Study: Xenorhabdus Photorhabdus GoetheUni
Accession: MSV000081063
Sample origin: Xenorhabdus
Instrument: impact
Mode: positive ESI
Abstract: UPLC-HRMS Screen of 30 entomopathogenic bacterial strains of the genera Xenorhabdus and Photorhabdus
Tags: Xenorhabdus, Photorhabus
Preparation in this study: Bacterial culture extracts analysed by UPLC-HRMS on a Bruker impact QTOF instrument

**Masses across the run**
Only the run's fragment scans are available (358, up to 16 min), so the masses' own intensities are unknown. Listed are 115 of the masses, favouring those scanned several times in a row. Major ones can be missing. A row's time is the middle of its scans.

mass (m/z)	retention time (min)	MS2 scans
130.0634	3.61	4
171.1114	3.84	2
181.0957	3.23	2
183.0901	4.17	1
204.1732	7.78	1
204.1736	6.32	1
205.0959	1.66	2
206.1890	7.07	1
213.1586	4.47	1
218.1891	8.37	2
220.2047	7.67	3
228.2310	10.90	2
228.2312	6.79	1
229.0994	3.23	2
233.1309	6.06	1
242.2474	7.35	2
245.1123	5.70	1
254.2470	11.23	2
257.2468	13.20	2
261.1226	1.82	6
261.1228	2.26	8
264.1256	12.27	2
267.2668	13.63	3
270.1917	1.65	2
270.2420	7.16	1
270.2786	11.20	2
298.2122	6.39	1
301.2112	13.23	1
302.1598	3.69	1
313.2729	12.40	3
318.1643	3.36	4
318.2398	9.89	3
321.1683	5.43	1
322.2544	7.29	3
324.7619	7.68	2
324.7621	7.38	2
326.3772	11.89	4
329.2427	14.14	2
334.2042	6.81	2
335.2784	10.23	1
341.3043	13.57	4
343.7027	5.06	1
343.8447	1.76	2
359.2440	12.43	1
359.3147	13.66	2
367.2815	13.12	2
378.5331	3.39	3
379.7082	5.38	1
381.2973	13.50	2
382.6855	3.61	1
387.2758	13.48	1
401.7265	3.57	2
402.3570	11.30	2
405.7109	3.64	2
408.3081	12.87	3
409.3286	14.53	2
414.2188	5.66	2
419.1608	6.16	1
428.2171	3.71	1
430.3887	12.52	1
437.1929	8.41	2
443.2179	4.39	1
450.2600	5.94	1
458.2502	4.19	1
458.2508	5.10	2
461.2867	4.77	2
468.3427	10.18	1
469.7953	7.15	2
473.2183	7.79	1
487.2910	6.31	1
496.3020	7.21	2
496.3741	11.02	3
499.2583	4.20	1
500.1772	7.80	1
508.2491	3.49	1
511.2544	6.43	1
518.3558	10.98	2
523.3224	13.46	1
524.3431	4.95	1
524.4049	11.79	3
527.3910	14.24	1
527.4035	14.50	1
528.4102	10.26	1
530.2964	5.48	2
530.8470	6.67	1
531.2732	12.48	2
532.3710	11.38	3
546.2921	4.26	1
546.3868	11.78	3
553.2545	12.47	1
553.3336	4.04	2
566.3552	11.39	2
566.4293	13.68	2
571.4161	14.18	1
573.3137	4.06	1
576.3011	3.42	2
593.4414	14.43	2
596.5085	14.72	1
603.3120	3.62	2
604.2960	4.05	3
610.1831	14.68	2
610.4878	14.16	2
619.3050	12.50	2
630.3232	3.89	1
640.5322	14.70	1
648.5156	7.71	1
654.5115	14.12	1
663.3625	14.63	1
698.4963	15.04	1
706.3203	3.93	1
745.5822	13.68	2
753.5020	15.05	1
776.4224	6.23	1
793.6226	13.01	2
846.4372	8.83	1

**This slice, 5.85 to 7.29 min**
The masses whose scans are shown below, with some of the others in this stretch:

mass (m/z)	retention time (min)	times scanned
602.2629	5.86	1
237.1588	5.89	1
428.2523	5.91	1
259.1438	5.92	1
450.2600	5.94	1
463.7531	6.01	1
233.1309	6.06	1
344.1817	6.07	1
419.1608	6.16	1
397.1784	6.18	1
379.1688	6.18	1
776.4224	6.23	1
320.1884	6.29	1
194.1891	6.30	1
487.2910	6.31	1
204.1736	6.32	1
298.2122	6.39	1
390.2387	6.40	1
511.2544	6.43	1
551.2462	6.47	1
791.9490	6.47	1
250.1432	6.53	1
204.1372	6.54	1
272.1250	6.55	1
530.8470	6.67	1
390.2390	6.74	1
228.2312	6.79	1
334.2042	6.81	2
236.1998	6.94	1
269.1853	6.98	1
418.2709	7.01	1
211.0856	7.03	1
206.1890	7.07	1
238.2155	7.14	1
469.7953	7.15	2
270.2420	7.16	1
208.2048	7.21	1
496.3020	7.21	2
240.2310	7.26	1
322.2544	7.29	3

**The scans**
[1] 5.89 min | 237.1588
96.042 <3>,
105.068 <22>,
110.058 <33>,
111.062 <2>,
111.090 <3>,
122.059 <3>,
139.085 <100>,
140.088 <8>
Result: Ion C13H21N2O2+, likely [M+H]+ of C13H20N2O2; structure open.
Chance of each structure for C13H20N2O2 [M+H]+: Pyrrolizixenamide A, CCCCCC(=O)NC1=CC(=O)C2CCCN12, p=0.14 | CCC(CC)C(=O)N1CCc2c(C)noc2C1, p=0.05 | Cc1noc2c1CCN(C(=O)CC(C)(C)C)C2, p=0.04 | not listed, p=0.77
Peaks: m/z 139.085 C7H11N2O+ (C6H10O lost) | m/z 110.058 C6H8NO+ | m/z 105.068 C8H9+

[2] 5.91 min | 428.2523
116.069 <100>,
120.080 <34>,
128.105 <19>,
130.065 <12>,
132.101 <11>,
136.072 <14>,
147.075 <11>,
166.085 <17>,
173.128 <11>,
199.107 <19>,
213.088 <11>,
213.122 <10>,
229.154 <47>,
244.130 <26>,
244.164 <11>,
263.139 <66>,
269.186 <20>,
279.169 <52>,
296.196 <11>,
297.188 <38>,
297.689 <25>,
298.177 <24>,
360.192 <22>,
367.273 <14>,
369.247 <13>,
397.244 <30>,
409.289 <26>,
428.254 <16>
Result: Fragments with one fitting formula: 116.069 C5H10NO2+. Ranked ion formulas (unconfirmed): C22H39NO5P+, score 0.30; C24H34N3O4+, score 0.23.

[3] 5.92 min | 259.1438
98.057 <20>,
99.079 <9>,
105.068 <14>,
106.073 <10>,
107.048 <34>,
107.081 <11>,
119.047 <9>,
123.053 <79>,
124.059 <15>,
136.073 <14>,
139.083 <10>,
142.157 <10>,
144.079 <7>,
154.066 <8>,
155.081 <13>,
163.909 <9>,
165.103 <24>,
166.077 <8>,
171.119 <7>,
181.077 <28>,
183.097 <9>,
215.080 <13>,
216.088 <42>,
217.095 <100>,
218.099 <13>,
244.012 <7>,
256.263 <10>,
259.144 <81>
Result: [M+H]+ of C15H18N2O2. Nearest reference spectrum lumizinone A, CC(C)Cc1ncc(Cc2ccc(O)cc2)[nH]c1=O; the fit is partial, so an isomer is as likely.
Peaks: m/z 259.144 C15H19N2O2+ (precursor) | m/z 217.095 C12H13N2O2+ (C3H6 lost) | m/z 215.080 C12H11N2O2+ (C3H8 lost) | m/z 136.073 C8H10NO+ | m/z 123.053 C6H7N2O+ | m/z 107.048 C7H7O+ | m/z 105.068 C8H9+

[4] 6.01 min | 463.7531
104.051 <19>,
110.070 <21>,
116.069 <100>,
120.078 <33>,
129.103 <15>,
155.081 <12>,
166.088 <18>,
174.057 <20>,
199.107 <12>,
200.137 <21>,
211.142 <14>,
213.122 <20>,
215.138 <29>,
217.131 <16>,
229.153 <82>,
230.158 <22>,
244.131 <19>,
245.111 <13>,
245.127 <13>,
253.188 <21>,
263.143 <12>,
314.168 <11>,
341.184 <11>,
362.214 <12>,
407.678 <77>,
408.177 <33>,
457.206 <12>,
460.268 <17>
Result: Fragments with one fitting formula: 116.069 C5H10NO2+.

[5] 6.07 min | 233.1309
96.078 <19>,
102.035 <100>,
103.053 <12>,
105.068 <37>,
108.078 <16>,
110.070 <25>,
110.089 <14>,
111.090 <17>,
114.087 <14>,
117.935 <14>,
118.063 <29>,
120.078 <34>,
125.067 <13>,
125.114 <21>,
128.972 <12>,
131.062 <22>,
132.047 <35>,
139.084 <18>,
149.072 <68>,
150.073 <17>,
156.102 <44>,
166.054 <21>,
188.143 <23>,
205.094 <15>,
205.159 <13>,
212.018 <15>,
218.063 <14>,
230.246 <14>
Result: Ion formula probably C10H21N2O2S+. This spectrum alone may not be enough to confirm it.
Peaks: m/z 156.102 C8H14NO2+ (C2H7NS lost) | m/z 149.072 C5H13N2OS+ (C5H8O lost) | m/z 139.084 C7H11N2O+ | m/z 132.047 C5H10NOS+ | m/z 131.062 C5H11N2S+ | m/z 120.078 C8H10N+ | m/z 118.063 C8H8N+ | m/z 111.090 C6H11N2+ | m/z 108.078 C7H10N+ | m/z 105.068 C8H9+ | m/z 103.053 C8H7+ | m/z 102.035 C4H8NS+

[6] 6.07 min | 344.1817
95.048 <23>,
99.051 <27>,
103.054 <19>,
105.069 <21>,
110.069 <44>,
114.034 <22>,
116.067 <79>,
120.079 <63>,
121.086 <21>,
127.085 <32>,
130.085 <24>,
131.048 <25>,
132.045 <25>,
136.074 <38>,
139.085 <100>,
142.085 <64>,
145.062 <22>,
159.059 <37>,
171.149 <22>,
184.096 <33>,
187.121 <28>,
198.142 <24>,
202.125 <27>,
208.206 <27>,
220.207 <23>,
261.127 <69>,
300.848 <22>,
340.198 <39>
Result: Fragments with one fitting formula: 171.149 C9H19N2O+.

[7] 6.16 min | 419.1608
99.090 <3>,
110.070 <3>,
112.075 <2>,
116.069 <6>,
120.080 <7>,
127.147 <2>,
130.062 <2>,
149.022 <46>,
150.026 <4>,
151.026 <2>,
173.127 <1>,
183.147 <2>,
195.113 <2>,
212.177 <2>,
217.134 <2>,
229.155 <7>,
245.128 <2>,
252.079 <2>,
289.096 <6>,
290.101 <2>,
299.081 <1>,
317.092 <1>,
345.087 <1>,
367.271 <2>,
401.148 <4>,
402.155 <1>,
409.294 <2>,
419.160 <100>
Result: Ion C19H28N2NaO5S+, likely [M+Na]+ of C19H28N2O5S; structure open. This ion alone may not settle the call.
Peaks: m/z 419.160 C19H28N2NaO5S+ (precursor) | m/z 401.148 C19H26N2NaO4S+ (H2O lost) | m/z 149.022 C8H5O3+ | m/z 127.147 C9H19+ | m/z 120.080 C8H10N+ | m/z 116.069 C5H10NO2+ | m/z 112.075 C6H10NO+ | m/z 99.090 C5H11N2+

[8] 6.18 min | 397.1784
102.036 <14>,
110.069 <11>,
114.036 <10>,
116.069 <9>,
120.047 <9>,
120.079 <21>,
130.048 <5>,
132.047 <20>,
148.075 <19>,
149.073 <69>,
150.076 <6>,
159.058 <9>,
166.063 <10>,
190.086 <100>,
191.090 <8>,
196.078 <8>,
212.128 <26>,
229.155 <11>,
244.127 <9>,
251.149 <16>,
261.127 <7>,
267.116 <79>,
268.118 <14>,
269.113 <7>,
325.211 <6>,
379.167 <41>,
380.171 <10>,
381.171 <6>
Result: Appears at about the same time as scan 7, and together they fit one molecule, C19H28N2O5S, as [M+Na]+ there and [M+H]+ here. That would make the ion C19H29N2O5S+.
Chance of each structure for C19H28N2O5S [M+H]+: CC(C)(CO)C(O)C(=O)NCCC(=O)NCCSC(=O)Cc1ccccc1 (in silico), p=0.21 | not listed, p=0.79
Peaks: m/z 379.167 C19H27N2O4S+ (H2O lost) | m/z 325.211 C17H29N2O4+ (C2OS lost) | m/z 261.127 C16H21OS+ | m/z 229.155 C16H21O+ | m/z 212.128 C11H18NO3+ | m/z 196.078 C10H14NOS+ | m/z 166.063 C12H8N+ | m/z 159.058 C6H11N2OS+ | m/z 149.073 C5H13N2OS+ | m/z 148.075 C9H10NO+ | m/z 132.047 C5H10NOS+ | m/z 130.048 C5H8NO3+ | m/z 120.079 C8H10N+ | m/z 120.047 C4H10NOS+ | m/z 116.069 C5H10NO2+ | m/z 114.036 C5H8NS+ | m/z 102.036 C4H8NS+

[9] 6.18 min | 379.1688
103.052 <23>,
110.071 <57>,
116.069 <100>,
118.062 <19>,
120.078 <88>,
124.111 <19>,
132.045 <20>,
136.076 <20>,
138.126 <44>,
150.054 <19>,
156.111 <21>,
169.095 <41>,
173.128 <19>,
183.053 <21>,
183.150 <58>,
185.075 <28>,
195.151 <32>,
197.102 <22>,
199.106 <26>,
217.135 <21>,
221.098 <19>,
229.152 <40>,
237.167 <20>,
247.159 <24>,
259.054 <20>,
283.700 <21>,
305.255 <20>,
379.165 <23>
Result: Ion formula probably C19H27N2O4S+. This ion alone may not settle the call.
Peaks: m/z 379.165 C19H27N2O4S+ (precursor) | m/z 237.167 C15H25S+ | m/z 229.152 C11H21N2O3+ | m/z 221.098 C13H17OS+ | m/z 217.135 C10H21N2OS+ | m/z 199.106 C9H15N2O3+ | m/z 183.053 C11H7N2O+ | m/z 173.128 C8H17N2O2+ | m/z 169.095 C8H13N2O2+ | m/z 150.054 C8H8NO2+ | m/z 138.126 C9H16N+ | m/z 124.111 C8H14N+ | m/z 120.078 C8H10N+ | m/z 116.069 C5H10NO2+ | m/z 103.052 C8H7+

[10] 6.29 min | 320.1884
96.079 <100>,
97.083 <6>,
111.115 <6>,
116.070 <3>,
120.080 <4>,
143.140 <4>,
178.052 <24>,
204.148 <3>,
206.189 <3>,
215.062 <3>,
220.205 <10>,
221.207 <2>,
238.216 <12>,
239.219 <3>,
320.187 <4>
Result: Ranked ion formulas (unconfirmed): C15H30NO4S+, score 0.82. If right, neutral C15H29NO4S, [M+H]+. Assuming C15H30NO4S+: fragment formulas: 238.216 C15H28NO+, 220.205 C15H26N+, 178.052 C6H12NO3S+, 143.140 C9H19O+, 111.115 C8H15+, 96.079 C6H10N+.

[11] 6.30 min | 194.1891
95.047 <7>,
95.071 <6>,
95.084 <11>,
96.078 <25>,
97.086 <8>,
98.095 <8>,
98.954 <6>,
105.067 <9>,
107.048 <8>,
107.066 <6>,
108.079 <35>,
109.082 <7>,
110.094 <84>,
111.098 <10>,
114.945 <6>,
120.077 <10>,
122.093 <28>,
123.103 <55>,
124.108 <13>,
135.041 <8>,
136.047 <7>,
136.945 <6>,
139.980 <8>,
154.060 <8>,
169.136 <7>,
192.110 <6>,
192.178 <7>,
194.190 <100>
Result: Fragments with one fitting formula: 98.095 C6H12N+. Ranked ion formulas (unconfirmed): C13H24N+, score 0.49.

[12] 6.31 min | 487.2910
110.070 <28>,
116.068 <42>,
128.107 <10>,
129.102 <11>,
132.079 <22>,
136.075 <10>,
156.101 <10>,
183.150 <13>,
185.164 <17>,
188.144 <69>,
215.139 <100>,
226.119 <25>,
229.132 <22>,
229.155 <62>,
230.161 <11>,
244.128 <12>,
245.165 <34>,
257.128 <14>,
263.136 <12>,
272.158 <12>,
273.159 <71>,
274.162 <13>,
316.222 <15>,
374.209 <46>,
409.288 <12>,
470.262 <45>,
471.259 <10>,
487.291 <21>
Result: Ion C26H39N4O5+, likely [M+H]+ of C26H38N4O5; structure open. A better scan would help confirm this.
Peaks: m/z 487.291 C26H39N4O5+ (precursor) | m/z 471.259 C25H35N4O5+ (CH4 lost) | m/z 470.262 C26H36N3O5+ (NH3 lost) | m/z 374.209 C25H28NO2+ | m/z 273.159 C16H21N2O2+ | m/z 272.158 C12H22N3O4+ | m/z 263.136 C14H19N2O3+ | m/z 245.165 C15H21N2O+ | m/z 229.132 C14H17N2O+ | m/z 188.144 C13H18N+ | m/z 185.164 C10H21N2O+ | m/z 156.101 C8H14NO2+ | m/z 136.075 C8H10NO+ | m/z 132.079 C9H10N+ | m/z 129.102 C6H13N2O+ | m/z 128.107 C7H14NO+ | m/z 116.068 C5H10NO2+ | m/z 110.070 C5H8N3+

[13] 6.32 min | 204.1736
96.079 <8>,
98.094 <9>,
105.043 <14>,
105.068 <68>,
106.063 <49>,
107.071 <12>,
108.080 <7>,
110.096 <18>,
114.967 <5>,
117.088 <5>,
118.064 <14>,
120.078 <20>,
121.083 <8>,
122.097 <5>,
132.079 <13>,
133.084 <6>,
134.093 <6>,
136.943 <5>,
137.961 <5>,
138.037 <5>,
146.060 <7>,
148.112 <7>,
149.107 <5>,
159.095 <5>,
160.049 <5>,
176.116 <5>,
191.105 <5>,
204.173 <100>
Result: Composition C14H22N+; not identified further.
Peaks: m/z 204.173 C14H22N+ (precursor) | m/z 148.112 C10H14N+ (C4H8 lost) | m/z 134.093 C9H12N+ (C5H10 lost) | m/z 132.079 C9H10N+ (C5H12 lost) | m/z 122.097 C8H12N+ (C6H10 lost) | m/z 118.064 C8H8N+ (C6H14 lost) | m/z 110.096 C7H12N+ (C7H10 lost) | m/z 108.080 C7H10N+ (C7H12 lost) | m/z 106.063 C7H8N+ (C7H14 lost) | m/z 105.068 C8H9+ (C6H13N lost) | m/z 98.094 C6H12N+ | m/z 96.079 C6H10N+

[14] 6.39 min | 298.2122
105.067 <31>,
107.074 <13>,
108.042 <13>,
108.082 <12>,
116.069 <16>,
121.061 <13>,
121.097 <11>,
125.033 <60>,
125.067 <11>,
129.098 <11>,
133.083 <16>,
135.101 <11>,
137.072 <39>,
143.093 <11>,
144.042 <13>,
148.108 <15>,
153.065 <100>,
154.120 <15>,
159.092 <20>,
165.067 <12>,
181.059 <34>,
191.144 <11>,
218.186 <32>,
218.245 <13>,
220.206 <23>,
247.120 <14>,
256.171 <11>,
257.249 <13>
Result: Losses from the precursor: HPO3 to 218.245. Fragments with one fitting formula: 116.069 C5H10NO2+.

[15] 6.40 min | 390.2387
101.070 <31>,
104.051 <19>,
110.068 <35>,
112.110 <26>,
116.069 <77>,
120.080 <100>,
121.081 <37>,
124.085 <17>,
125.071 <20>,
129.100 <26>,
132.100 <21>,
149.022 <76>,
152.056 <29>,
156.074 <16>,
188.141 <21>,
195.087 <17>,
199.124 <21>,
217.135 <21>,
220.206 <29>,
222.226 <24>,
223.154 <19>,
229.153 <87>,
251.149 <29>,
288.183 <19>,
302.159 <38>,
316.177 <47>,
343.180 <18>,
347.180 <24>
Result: Ion formula probably C21H32N3O4+. A better scan would help confirm this.
Peaks: m/z 229.153 C11H21N2O3+ | m/z 220.206 C15H26N+ | m/z 188.141 C13H18N+ | m/z 156.074 C6H10N3O2+ | m/z 149.022 C8H5O3+ | m/z 132.100 C6H14NO2+ | m/z 129.100 C6H13N2O+ | m/z 125.071 C6H9N2O+ | m/z 124.085 C6H10N3+ | m/z 120.080 C8H10N+ | m/z 116.069 C5H10NO2+ | m/z 112.110 C7H14N+ | m/z 110.068 C5H8N3+ | m/z 101.070 C4H9N2O+

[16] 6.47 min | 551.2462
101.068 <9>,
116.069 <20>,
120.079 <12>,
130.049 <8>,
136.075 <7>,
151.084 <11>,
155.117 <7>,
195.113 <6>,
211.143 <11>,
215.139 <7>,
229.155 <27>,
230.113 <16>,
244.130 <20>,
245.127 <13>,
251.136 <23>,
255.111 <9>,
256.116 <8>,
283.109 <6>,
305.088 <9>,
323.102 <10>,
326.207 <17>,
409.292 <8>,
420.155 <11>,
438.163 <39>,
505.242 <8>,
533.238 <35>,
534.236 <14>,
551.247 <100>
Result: Losses from the precursor: CH2O2 to 505.242. Fragments with one fitting formula: 116.069 C5H10NO2+, 101.068 C4H9N2O+. Ranked ion formulas (unconfirmed): C29H35N4O7+, score 0.24.

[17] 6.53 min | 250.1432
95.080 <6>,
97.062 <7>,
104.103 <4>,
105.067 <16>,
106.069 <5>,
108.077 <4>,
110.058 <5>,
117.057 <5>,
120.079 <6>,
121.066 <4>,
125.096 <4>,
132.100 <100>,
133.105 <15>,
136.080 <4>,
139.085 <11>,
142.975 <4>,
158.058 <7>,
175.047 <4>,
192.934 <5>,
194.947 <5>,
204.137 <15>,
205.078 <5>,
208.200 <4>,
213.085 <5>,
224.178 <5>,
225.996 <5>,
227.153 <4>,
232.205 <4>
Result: Composition C14H20NO3+; not identified further.
Peaks: m/z 204.137 C13H18NO+ (CH2O2 lost) | m/z 132.100 C6H14NO2+ | m/z 125.096 C8H13O+ | m/z 120.079 C8H10N+ | m/z 110.058 C6H8NO+ | m/z 105.067 C8H9+

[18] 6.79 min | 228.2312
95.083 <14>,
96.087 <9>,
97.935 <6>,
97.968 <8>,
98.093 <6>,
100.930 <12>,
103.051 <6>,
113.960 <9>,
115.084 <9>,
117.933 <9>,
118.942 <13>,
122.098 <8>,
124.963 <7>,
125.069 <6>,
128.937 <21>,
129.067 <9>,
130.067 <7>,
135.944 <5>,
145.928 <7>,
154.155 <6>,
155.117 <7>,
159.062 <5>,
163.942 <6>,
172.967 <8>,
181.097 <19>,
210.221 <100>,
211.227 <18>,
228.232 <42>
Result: Ion formula probably C14H30NO+.
Peaks: m/z 228.232 C14H30NO+ (precursor) | m/z 210.221 C14H28N+ (H2O lost) | m/z 95.083 C7H11+

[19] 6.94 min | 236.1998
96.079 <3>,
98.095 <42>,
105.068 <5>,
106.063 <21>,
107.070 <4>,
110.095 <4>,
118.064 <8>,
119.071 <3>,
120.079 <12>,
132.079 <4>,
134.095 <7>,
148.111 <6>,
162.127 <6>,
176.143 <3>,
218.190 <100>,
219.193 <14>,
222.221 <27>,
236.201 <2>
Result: Ion C15H26NO+, likely [M+H]+ of C15H25NO; structure open.
Peaks: m/z 236.201 C15H26NO+ (precursor) | m/z 218.190 C15H24N+ (H2O lost) | m/z 162.127 C11H16N+ (C4H10O lost) | m/z 148.111 C10H14N+ (C5H12O lost) | m/z 134.095 C9H12N+ | m/z 120.079 C8H10N+ | m/z 118.064 C8H8N+ | m/z 110.095 C7H12N+ | m/z 106.063 C7H8N+ | m/z 105.068 C8H9+ | m/z 98.095 C6H12N+

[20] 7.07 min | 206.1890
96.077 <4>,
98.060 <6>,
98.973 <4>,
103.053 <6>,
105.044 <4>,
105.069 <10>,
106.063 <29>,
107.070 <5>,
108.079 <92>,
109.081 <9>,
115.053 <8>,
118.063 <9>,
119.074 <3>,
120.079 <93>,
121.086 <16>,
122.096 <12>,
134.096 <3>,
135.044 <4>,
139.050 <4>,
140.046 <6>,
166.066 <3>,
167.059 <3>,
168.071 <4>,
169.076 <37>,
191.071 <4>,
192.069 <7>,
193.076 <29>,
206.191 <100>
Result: Composition C14H24N+; not identified further.
Peaks: m/z 206.191 C14H24N+ (precursor) | m/z 122.096 C8H12N+ (C6H12 lost) | m/z 120.079 C8H10N+ (C6H14 lost) | m/z 108.079 C7H10N+ (C7H14 lost) | m/z 106.063 C7H8N+ | m/z 105.069 C8H9+ | m/z 103.053 C8H7+

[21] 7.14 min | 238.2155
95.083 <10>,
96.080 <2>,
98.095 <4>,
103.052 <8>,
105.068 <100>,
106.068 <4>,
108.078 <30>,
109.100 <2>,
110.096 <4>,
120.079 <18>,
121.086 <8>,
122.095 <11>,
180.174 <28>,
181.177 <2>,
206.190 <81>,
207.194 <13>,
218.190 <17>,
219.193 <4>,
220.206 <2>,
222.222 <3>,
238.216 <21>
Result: Composition C15H28NO+; not identified further.
Peaks: m/z 238.216 C15H28NO+ (precursor) | m/z 206.190 C14H24N+ (CH4O lost) | m/z 180.174 C12H22N+ (C3H6O lost) | m/z 122.095 C8H12N+ | m/z 120.079 C8H10N+ | m/z 108.078 C7H10N+ | m/z 105.068 C8H9+ | m/z 103.052 C8H7+ | m/z 98.095 C6H12N+ | m/z 95.083 C7H11+

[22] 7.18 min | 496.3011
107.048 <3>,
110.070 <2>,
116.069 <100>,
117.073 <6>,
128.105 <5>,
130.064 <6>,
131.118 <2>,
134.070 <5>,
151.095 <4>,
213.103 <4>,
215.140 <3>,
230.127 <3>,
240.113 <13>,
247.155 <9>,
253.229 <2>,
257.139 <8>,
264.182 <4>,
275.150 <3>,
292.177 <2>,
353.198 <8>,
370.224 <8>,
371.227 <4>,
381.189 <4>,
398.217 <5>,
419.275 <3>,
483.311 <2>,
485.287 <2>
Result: Fragments with one fitting formula: 116.069 C5H10NO2+. Ranked ion formulas (unconfirmed): C23H47NO8P+, score 0.35.

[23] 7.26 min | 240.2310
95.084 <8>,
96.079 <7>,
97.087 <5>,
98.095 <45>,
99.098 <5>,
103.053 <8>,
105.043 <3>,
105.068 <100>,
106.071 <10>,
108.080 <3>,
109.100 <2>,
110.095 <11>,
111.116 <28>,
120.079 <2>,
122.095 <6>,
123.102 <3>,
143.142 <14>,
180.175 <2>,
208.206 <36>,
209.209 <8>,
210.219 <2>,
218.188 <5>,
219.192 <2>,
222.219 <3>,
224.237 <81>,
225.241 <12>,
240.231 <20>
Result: Composition C15H30NO+; not identified further.
Peaks: m/z 240.231 C15H30NO+ (precursor) | m/z 208.206 C14H26N+ (CH4O lost) | m/z 143.142 C9H19O+ (C6H11N lost) | m/z 122.095 C8H12N+ | m/z 111.116 C8H15+ | m/z 110.095 C7H12N+ | m/z 105.068 C8H9+ | m/z 98.095 C6H12N+ | m/z 96.079 C6H10N+ | m/z 95.084 C7H11+

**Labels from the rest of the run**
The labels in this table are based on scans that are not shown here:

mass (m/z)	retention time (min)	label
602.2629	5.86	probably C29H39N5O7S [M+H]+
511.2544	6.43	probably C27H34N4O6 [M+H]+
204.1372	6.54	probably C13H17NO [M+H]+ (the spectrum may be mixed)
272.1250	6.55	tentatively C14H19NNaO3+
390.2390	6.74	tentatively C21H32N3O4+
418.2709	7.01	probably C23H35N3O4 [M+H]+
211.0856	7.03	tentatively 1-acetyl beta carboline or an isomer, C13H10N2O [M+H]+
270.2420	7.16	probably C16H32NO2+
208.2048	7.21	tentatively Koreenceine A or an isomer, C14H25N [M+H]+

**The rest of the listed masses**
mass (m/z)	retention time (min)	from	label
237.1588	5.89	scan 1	probably C13H20N2O2 [M+H]+
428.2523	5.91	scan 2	unknown
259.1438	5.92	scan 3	tentatively lumizinone A or an isomer, C15H18N2O2 [M+H]+
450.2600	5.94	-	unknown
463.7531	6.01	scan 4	unknown
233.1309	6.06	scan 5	tentatively C10H21N2O2S+
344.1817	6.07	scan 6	unknown
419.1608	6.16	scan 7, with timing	probably [M+Na]+ of the molecule that gives 397.1784 (C19H28N2O5S)
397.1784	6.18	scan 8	probably C19H28N2O5S [M+H]+
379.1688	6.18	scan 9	tentatively C19H27N2O4S+
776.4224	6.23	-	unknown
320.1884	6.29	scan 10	unknown
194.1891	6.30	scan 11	unknown
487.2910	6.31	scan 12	probably C26H38N4O5 [M+H]+
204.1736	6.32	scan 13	C14H22N+
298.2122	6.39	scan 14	unknown
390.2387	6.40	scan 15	tentatively C21H32N3O4+
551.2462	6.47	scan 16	unknown
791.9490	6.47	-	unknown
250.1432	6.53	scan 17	C14H20NO3+
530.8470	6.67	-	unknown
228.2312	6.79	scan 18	tentatively C14H30NO+
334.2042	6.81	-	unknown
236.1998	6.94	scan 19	probably C15H25NO [M+H]+
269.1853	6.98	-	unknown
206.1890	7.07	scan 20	C14H24N+
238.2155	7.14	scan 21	C15H28NO+
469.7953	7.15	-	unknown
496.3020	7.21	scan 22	unknown
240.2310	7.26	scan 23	C15H30NO+
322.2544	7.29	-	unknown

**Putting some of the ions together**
- At 6.18 min, 2 masses probably come from one molecule, C19H28N2O5S: 397.1784 [M+H]+ and 419.1608 [M+Na]+.